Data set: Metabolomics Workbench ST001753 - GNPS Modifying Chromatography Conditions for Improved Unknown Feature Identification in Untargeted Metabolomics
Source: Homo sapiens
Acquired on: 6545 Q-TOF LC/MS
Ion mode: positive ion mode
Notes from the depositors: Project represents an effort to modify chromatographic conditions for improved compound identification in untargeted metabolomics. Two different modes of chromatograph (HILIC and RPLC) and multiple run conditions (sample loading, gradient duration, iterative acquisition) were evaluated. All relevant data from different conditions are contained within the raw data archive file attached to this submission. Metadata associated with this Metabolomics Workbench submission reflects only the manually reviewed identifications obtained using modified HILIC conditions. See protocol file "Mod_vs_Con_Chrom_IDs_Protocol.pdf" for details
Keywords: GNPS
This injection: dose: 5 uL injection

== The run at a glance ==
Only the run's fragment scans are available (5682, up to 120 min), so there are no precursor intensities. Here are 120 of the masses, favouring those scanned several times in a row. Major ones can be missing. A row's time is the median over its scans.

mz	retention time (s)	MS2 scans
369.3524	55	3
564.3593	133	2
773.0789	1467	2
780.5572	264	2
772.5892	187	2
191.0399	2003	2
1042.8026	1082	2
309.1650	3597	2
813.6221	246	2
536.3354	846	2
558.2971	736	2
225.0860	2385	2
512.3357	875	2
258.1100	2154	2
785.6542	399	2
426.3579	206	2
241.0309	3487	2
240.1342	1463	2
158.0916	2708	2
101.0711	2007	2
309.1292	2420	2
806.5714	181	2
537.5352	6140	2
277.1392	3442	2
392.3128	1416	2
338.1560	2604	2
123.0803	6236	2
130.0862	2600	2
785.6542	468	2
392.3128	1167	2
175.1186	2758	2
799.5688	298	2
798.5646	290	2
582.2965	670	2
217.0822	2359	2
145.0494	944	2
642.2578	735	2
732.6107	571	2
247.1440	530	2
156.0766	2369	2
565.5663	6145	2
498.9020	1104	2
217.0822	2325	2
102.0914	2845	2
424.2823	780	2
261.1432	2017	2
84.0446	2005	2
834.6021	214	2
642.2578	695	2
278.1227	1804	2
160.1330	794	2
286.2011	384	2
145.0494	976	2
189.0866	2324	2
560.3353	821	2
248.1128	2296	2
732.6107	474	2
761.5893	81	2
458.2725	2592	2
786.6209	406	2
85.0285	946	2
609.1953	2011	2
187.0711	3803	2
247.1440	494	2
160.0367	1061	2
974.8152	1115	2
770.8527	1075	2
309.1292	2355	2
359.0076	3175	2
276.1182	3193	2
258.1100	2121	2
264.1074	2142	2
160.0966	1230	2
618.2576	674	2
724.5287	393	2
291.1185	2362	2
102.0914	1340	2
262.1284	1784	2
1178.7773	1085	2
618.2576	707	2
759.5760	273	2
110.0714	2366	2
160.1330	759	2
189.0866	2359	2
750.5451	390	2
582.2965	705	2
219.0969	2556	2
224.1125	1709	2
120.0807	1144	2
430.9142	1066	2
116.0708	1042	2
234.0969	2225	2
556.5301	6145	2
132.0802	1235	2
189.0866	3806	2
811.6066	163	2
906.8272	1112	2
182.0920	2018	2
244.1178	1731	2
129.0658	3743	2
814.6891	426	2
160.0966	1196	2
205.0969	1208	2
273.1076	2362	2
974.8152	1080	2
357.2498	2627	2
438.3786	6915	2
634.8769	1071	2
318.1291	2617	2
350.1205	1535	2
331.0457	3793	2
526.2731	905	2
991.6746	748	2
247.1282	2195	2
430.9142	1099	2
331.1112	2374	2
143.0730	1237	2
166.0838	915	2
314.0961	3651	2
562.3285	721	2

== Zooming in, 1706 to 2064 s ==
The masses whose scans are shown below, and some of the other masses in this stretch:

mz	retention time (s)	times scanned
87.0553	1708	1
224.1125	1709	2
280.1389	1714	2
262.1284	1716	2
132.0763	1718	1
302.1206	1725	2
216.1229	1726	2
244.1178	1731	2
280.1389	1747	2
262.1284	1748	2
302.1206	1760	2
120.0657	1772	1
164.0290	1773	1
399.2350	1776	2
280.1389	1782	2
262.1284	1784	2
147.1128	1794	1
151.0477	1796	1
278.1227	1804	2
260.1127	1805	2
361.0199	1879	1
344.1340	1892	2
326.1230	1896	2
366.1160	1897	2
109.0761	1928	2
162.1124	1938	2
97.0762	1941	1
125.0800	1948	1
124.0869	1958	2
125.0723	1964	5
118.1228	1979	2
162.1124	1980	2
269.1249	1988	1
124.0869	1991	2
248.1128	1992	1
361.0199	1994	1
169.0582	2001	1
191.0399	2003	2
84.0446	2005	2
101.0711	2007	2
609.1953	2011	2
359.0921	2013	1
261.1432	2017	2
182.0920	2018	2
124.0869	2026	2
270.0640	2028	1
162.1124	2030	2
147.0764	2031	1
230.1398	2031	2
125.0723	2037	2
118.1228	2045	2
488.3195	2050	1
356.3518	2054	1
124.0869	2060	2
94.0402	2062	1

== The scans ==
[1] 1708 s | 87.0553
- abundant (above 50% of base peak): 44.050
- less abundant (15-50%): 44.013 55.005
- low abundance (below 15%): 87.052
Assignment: C3H7N2O+; most likely C3H6N2O as [M+H]+. No structure assigned. Estimated probability 0.88.
Fragment ions: 44.013 = CH2NO+; 44.050 = C2H6N+
Ranked candidates for C3H6N2O [M+H]+: 5,6-dihydro-2H-1,2,5-oxadiazine, C1=CNOCN1, p=12%; 3-oxopropanimidamide, N=C(N)CC=O, p=7%; 2-Imidazolidinone, O=C1NCCN1, p=6%; not listed, p=75%

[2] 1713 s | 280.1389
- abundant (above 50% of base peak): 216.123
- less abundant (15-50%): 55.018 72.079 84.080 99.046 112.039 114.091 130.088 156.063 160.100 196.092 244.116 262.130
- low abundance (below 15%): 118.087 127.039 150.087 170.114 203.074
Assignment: Ion formula probably C11H22NO7+. Another ion of the same compound would help confirm this.

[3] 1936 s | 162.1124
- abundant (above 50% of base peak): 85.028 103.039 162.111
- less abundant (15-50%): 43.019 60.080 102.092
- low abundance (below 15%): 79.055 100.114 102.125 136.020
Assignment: Composition C7H16NO3+; not identified further. Estimated probability 1.00. Class: Organonitrogen compounds.
Fragment ions: 60.080 = C3H10N+; 79.055 = C6H7+; 85.028 = C4H5O2+; 102.092 = C5H12NO+; 103.039 = C4H7O3+; 162.111 = C7H16NO3+ (precursor)

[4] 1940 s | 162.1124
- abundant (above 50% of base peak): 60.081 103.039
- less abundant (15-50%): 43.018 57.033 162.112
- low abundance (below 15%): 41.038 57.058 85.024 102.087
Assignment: Composition C7H16NO3+; not identified further. Estimated probability 1.00. Class: Organonitrogen compounds.
Fragment ions: 41.038 = C3H5+; 43.018 = C2H3O+; 57.033 = C3H5O+; 60.081 = C3H10N+; 103.039 = C4H7O3+; 162.112 = C7H16NO3+ (precursor)

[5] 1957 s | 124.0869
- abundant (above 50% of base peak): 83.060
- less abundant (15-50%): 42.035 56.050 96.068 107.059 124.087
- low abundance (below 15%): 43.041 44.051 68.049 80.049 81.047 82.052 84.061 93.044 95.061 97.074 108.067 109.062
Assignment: Composition C6H10N3+; not identified further. May be an in-source fragment. Estimated probability 1.00.
Fragment ions: 42.035 = C2H4N+; 56.050 = C3H6N+; 83.060 = C4H7N2+; 124.087 = C6H10N3+ (precursor)

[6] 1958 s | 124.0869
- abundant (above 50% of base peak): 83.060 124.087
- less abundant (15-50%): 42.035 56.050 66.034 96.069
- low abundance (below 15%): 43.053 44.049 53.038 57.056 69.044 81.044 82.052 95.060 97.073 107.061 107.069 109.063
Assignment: Composition C6H10N3+; not identified further. Estimated probability 0.99.
Fragment ions: 42.035 = C2H4N+; 44.049 = C2H6N+; 56.050 = C3H6N+; 66.034 = C4H4N+; 81.044 = C4H5N2+; 83.060 = C4H7N2+; 107.061 = C6H7N2+; 124.087 = C6H10N3+ (precursor)

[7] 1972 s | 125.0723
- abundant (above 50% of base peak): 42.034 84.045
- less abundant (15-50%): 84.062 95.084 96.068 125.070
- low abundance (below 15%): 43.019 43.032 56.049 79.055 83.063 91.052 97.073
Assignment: Composition C6H9N2O+; not identified further. Estimated probability 0.91.
Fragment ions: 42.034 = C2H4N+; 43.019 = C2H3O+; 56.049 = C3H6N+; 84.045 = C4H6NO+; 125.070 = C6H9N2O+ (precursor)

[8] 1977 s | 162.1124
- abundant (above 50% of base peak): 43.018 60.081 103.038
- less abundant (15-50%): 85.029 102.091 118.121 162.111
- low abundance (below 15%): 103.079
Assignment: Composition C7H16NO3+; not identified further. Estimated probability 1.00. Class: Organonitrogen compounds.
Fragment ions: 43.018 = C2H3O+; 60.081 = C3H10N+; 85.029 = C4H5O2+; 102.091 = C5H12NO+; 103.038 = C4H7O3+; 162.111 = C7H16NO3+ (precursor)

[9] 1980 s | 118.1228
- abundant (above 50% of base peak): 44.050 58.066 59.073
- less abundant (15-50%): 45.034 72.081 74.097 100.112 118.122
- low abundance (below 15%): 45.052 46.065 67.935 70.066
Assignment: Composition C6H16NO+; not identified further. Estimated probability 1.00. Class: Organonitrogen compounds.
Fragment ions: 44.050 = C2H6N+; 45.034 = C2H5O+; 46.065 = C2H8N+; 58.066 = C3H8N+; 72.081 = C4H10N+; 74.097 = C4H12N+; 100.112 = C6H14N+; 118.122 = C6H16NO+ (precursor)

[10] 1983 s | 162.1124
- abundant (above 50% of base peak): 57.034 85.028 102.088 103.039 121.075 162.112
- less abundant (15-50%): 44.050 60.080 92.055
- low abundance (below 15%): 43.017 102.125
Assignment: Composition C7H16NO3+; not identified further. Estimated probability 1.00. Class: Organonitrogen compounds.
Fragment ions: 43.017 = C2H3O+; 44.050 = C2H6N+; 57.034 = C3H5O+; 60.080 = C3H10N+; 85.028 = C4H5O2+; 103.039 = C4H7O3+; 162.112 = C7H16NO3+ (precursor)

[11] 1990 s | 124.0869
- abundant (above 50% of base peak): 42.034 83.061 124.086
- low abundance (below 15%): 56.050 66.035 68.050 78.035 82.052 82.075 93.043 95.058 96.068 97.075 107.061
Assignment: Composition C6H10N3+; not identified further. May be an in-source fragment. Estimated probability 1.00.
Fragment ions: 42.034 = C2H4N+; 56.050 = C3H6N+; 66.035 = C4H4N+; 68.050 = C4H6N+; 83.061 = C4H7N2+; 97.075 = C5H9N2+; 124.086 = C6H10N3+ (precursor)

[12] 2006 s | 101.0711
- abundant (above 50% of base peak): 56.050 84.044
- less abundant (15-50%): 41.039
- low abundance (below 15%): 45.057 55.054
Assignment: Composition C4H9N2O+; not identified further. Estimated probability 1.00.
Fragment ions: 41.039 = C3H5+; 56.050 = C3H6N+; 84.044 = C4H6NO+

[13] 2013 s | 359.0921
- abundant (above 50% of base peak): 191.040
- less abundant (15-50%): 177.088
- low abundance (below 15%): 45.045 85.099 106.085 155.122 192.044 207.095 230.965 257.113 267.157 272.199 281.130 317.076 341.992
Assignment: Low-mass fragments fit 106.085 C4H12NO2+.

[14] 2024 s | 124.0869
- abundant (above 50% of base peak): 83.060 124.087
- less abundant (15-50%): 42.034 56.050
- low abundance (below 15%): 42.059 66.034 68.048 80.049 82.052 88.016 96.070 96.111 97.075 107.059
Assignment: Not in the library, but it fragments like 2,3,5-Trimethylpyrazine (Cc1cnc(C)c(C)n1) offset by +0.9952 = +N -CH. (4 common, 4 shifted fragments) So [M+H]+ of C6H9N3. The formula is firmer than the structure.
Fragment ions: 42.034 = C2H4N+; 56.050 = C3H6N+; 66.034 = C4H4N+; 80.049 = C5H6N+; 83.060 = C4H7N2+; 107.059 = C6H7N2+; 124.087 = C6H10N3+ (precursor)

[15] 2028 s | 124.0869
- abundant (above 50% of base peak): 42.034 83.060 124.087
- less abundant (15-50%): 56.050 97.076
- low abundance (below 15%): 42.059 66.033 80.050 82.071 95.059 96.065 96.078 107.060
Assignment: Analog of 2,3,5-Trimethylpyrazine (Cc1cnc(C)c(C)n1); mass difference +0.9952, +N -CH. 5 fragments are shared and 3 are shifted. Likely C6H9N3, observed as [M+H]+. The link is tentative.
Fragment ions: 42.034 = C2H4N+; 56.050 = C3H6N+; 80.050 = C5H6N+; 83.060 = C4H7N2+; 97.076 = C5H9N2+; 107.060 = C6H7N2+; 124.087 = C6H10N3+ (precursor)

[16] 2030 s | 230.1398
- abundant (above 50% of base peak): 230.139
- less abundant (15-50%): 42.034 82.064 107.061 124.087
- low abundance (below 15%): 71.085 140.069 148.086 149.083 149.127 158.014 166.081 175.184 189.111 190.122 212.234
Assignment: Composition C12H16N5+; not identified further. Estimated probability 0.94. Class: Diazines.
Fragment ions: 42.034 = C2H4N+; 71.085 = C5H11+; 107.061 = C6H7N2+; 124.087 = C6H10N3+; 148.086 = C8H10N3+; 190.122 = C10H14N4+•; 230.139 = C12H16N5+ (precursor)

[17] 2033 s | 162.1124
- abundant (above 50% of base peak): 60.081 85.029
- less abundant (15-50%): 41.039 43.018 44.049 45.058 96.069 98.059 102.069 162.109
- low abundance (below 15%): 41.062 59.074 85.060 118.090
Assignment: Composition C7H16NO3+; not identified further. Estimated probability 1.00. Class: Organonitrogen compounds.
Fragment ions: 41.039 = C3H5+; 43.018 = C2H3O+; 44.049 = C2H6N+; 60.081 = C3H10N+; 85.029 = C4H5O2+

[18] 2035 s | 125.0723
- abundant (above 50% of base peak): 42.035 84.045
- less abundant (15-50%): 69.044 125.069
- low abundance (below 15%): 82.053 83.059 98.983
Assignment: Composition C6H9N2O+; not identified further. Estimated probability 0.91.
Fragment ions: 42.035 = C2H4N+; 69.044 = C3H5N2+; 83.059 = C4H7N2+; 84.045 = C4H6NO+; 125.069 = C6H9N2O+ (precursor)

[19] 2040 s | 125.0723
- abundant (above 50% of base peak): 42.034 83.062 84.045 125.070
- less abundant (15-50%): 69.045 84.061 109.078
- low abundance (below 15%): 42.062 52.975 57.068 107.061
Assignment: Composition C6H9N2O+; not identified further. Estimated probability 0.91.
Fragment ions: 42.034 = C2H4N+; 69.045 = C3H5N2+; 84.045 = C4H6NO+; 107.061 = C6H7N2+; 125.070 = C6H9N2O+ (precursor)

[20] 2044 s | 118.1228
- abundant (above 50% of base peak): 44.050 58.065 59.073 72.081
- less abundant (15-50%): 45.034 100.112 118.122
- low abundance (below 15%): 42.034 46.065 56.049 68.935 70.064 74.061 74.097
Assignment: Formula C6H15NO, ion [M+H]+. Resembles N,N-Diethylethanolamine (CCN(CC)CCO) but not peak for peak; possibly an isomer. Class: Organonitrogen compounds.
Fragment ions: 44.050 = C2H6N+; 45.034 = C2H5O+; 46.065 = C2H8N+; 56.049 = C3H6N+; 58.065 = C3H8N+; 70.064 = C4H8N+; 72.081 = C4H10N+; 74.097 = C4H12N+; 100.112 = C6H14N+; 118.122 = C6H16NO+ (precursor)

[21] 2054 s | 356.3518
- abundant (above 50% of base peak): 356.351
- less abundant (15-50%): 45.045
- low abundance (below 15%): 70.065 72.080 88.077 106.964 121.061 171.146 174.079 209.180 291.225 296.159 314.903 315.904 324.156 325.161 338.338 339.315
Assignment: Composition C22H46NO2+; not identified further.

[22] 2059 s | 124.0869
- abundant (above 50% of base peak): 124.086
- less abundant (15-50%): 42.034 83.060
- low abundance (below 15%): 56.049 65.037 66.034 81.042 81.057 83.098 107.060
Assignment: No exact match. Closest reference: 2,3,5-Trimethylpyrazine, Cc1cnc(C)c(C)n1 ([M+H]+ 123.0917), shifted by +0.9952 (+N -CH). 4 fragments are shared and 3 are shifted. Likely C6H9N3, observed as [M+H]+. Treat the relationship as a lead only.
Fragment ions: 42.034 = C2H4N+; 56.049 = C3H6N+; 66.034 = C4H4N+; 83.060 = C4H7N2+; 107.060 = C6H7N2+; 124.086 = C6H10N3+ (precursor)

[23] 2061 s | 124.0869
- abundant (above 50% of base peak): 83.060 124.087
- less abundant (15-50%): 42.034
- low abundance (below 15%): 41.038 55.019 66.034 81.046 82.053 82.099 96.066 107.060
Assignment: Composition C6H10N3+; not identified further. Estimated probability 1.00.
Fragment ions: 42.034 = C2H4N+; 66.034 = C4H4N+; 81.046 = C4H5N2+; 83.060 = C4H7N2+; 107.060 = C6H7N2+; 124.087 = C6H10N3+ (precursor)

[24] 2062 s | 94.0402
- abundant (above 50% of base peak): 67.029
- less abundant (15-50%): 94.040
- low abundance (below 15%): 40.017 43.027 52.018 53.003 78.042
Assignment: C4H4N3+; most likely C4H3N3 as [M+H]+. No structure assigned. Estimated probability 0.96.
Fragment ions: 40.017 = C2H2N+; 52.018 = C3H2N+; 67.029 = C3H3N2+; 94.040 = C4H4N3+ (precursor)
Ranked candidates for C4H3N3 [M+H]+: 1H-imidazole-5-carbonitrile, N#Cc1cnc[nH]1, p=8%; 2-(aminomethylidene)propanedinitrile, N#CC(C#N)=CN, p=7%; not listed, p=85%

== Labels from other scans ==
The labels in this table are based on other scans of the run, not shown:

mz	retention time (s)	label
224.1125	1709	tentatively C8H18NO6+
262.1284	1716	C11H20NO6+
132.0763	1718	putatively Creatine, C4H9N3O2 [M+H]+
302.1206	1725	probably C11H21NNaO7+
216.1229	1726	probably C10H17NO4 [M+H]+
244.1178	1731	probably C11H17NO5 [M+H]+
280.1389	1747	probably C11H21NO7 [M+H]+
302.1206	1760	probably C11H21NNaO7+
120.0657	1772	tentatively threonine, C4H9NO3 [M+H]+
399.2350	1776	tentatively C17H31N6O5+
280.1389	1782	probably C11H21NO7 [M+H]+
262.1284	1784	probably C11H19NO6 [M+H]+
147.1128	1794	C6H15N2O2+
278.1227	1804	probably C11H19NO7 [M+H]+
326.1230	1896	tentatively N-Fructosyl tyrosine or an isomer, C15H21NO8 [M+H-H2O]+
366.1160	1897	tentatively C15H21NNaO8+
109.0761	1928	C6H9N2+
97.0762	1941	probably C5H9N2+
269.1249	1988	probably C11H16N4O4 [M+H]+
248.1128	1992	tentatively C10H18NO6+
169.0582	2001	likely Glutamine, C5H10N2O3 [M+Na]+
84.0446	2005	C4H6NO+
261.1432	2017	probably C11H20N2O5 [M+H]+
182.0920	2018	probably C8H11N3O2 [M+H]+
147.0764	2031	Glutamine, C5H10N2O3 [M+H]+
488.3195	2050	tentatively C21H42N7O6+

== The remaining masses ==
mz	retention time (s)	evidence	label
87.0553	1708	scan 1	probably C3H6N2O [M+H]+
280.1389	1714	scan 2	tentatively C11H22NO7+
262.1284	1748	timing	probably [M+H-H2O]+ of the molecule that gives 280.1389 (C11H21NO7)
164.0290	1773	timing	probably [M+2Na-H]+ of the molecule that gives 120.0657 (tentatively threonine)
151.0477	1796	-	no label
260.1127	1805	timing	probably [M+H-H2O]+ of the molecule that gives 278.1227 (C11H19NO7)
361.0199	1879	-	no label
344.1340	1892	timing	probably [M+H]+ of the molecule that gives 326.1230 (tentatively N-Fructosyl tyrosine or an isomer)
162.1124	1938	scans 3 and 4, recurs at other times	C7H16NO3+ (perhaps background, or a peak's tail)
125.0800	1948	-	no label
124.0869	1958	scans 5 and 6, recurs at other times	C6H10N3+ (perhaps background, or a peak's tail)
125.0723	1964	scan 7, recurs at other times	C6H9N2O+ (perhaps background, or a peak's tail)
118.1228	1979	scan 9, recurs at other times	C6H16NO+ (perhaps background, or a peak's tail)
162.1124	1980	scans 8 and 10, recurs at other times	C7H16NO3+ (perhaps background, or a peak's tail)
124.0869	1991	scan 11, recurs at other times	C6H10N3+ (perhaps background, or a peak's tail)
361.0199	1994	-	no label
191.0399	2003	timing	probably [M+2Na-H]+ of the molecule that gives 169.0582 (likely Glutamine)
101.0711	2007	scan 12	C4H9N2O+
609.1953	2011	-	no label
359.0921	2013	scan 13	no label
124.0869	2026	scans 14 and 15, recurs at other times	probably C6H9N3 [M+H]+ (perhaps background, or a peak's tail)
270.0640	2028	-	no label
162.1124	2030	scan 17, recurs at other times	C7H16NO3+ (perhaps background, or a peak's tail)
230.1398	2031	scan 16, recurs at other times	C12H16N5+ (perhaps background, or a peak's tail)
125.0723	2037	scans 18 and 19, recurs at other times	C6H9N2O+ (perhaps background, or a peak's tail)
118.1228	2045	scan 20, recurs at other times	tentatively N,N-Diethylethanolamine or an isomer, C6H15NO [M+H]+, usually a lab contaminant (perhaps background, or a peak's tail)
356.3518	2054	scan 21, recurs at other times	probably C22H46NO2+ (perhaps background, or a peak's tail)
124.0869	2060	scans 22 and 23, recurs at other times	probably C6H9N3 [M+H]+ (perhaps background, or a peak's tail)
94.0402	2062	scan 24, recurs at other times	probably C4H3N3 [M+H]+ (perhaps background, or a peak's tail)

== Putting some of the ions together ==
- At 1747 s, 2 masses probably come from one molecule, C11H21NO7: 280.1389 [M+H]+ and 262.1284 [M+H-H2O]+.
- At 1772 s, 2 masses probably come from one molecule, tentatively threonine (C4H9NO3): 120.0657 [M+H]+ and 164.0290 [M+2Na-H]+.
- At 1804 s, 2 masses probably come from one molecule, C11H19NO7: 278.1227 [M+H]+ and 260.1127 [M+H-H2O]+.
- At 1896 s, 2 masses probably come from one molecule, tentatively N-Fructosyl tyrosine or an isomer (C15H21NO8): 326.1230 [M+H-H2O]+ and 344.1340 [M+H]+.
- At 2001 s, 2 masses probably come from one molecule, likely Glutamine (C5H10N2O3): 169.0582 [M+Na]+ and 191.0399 [M+2Na-H]+.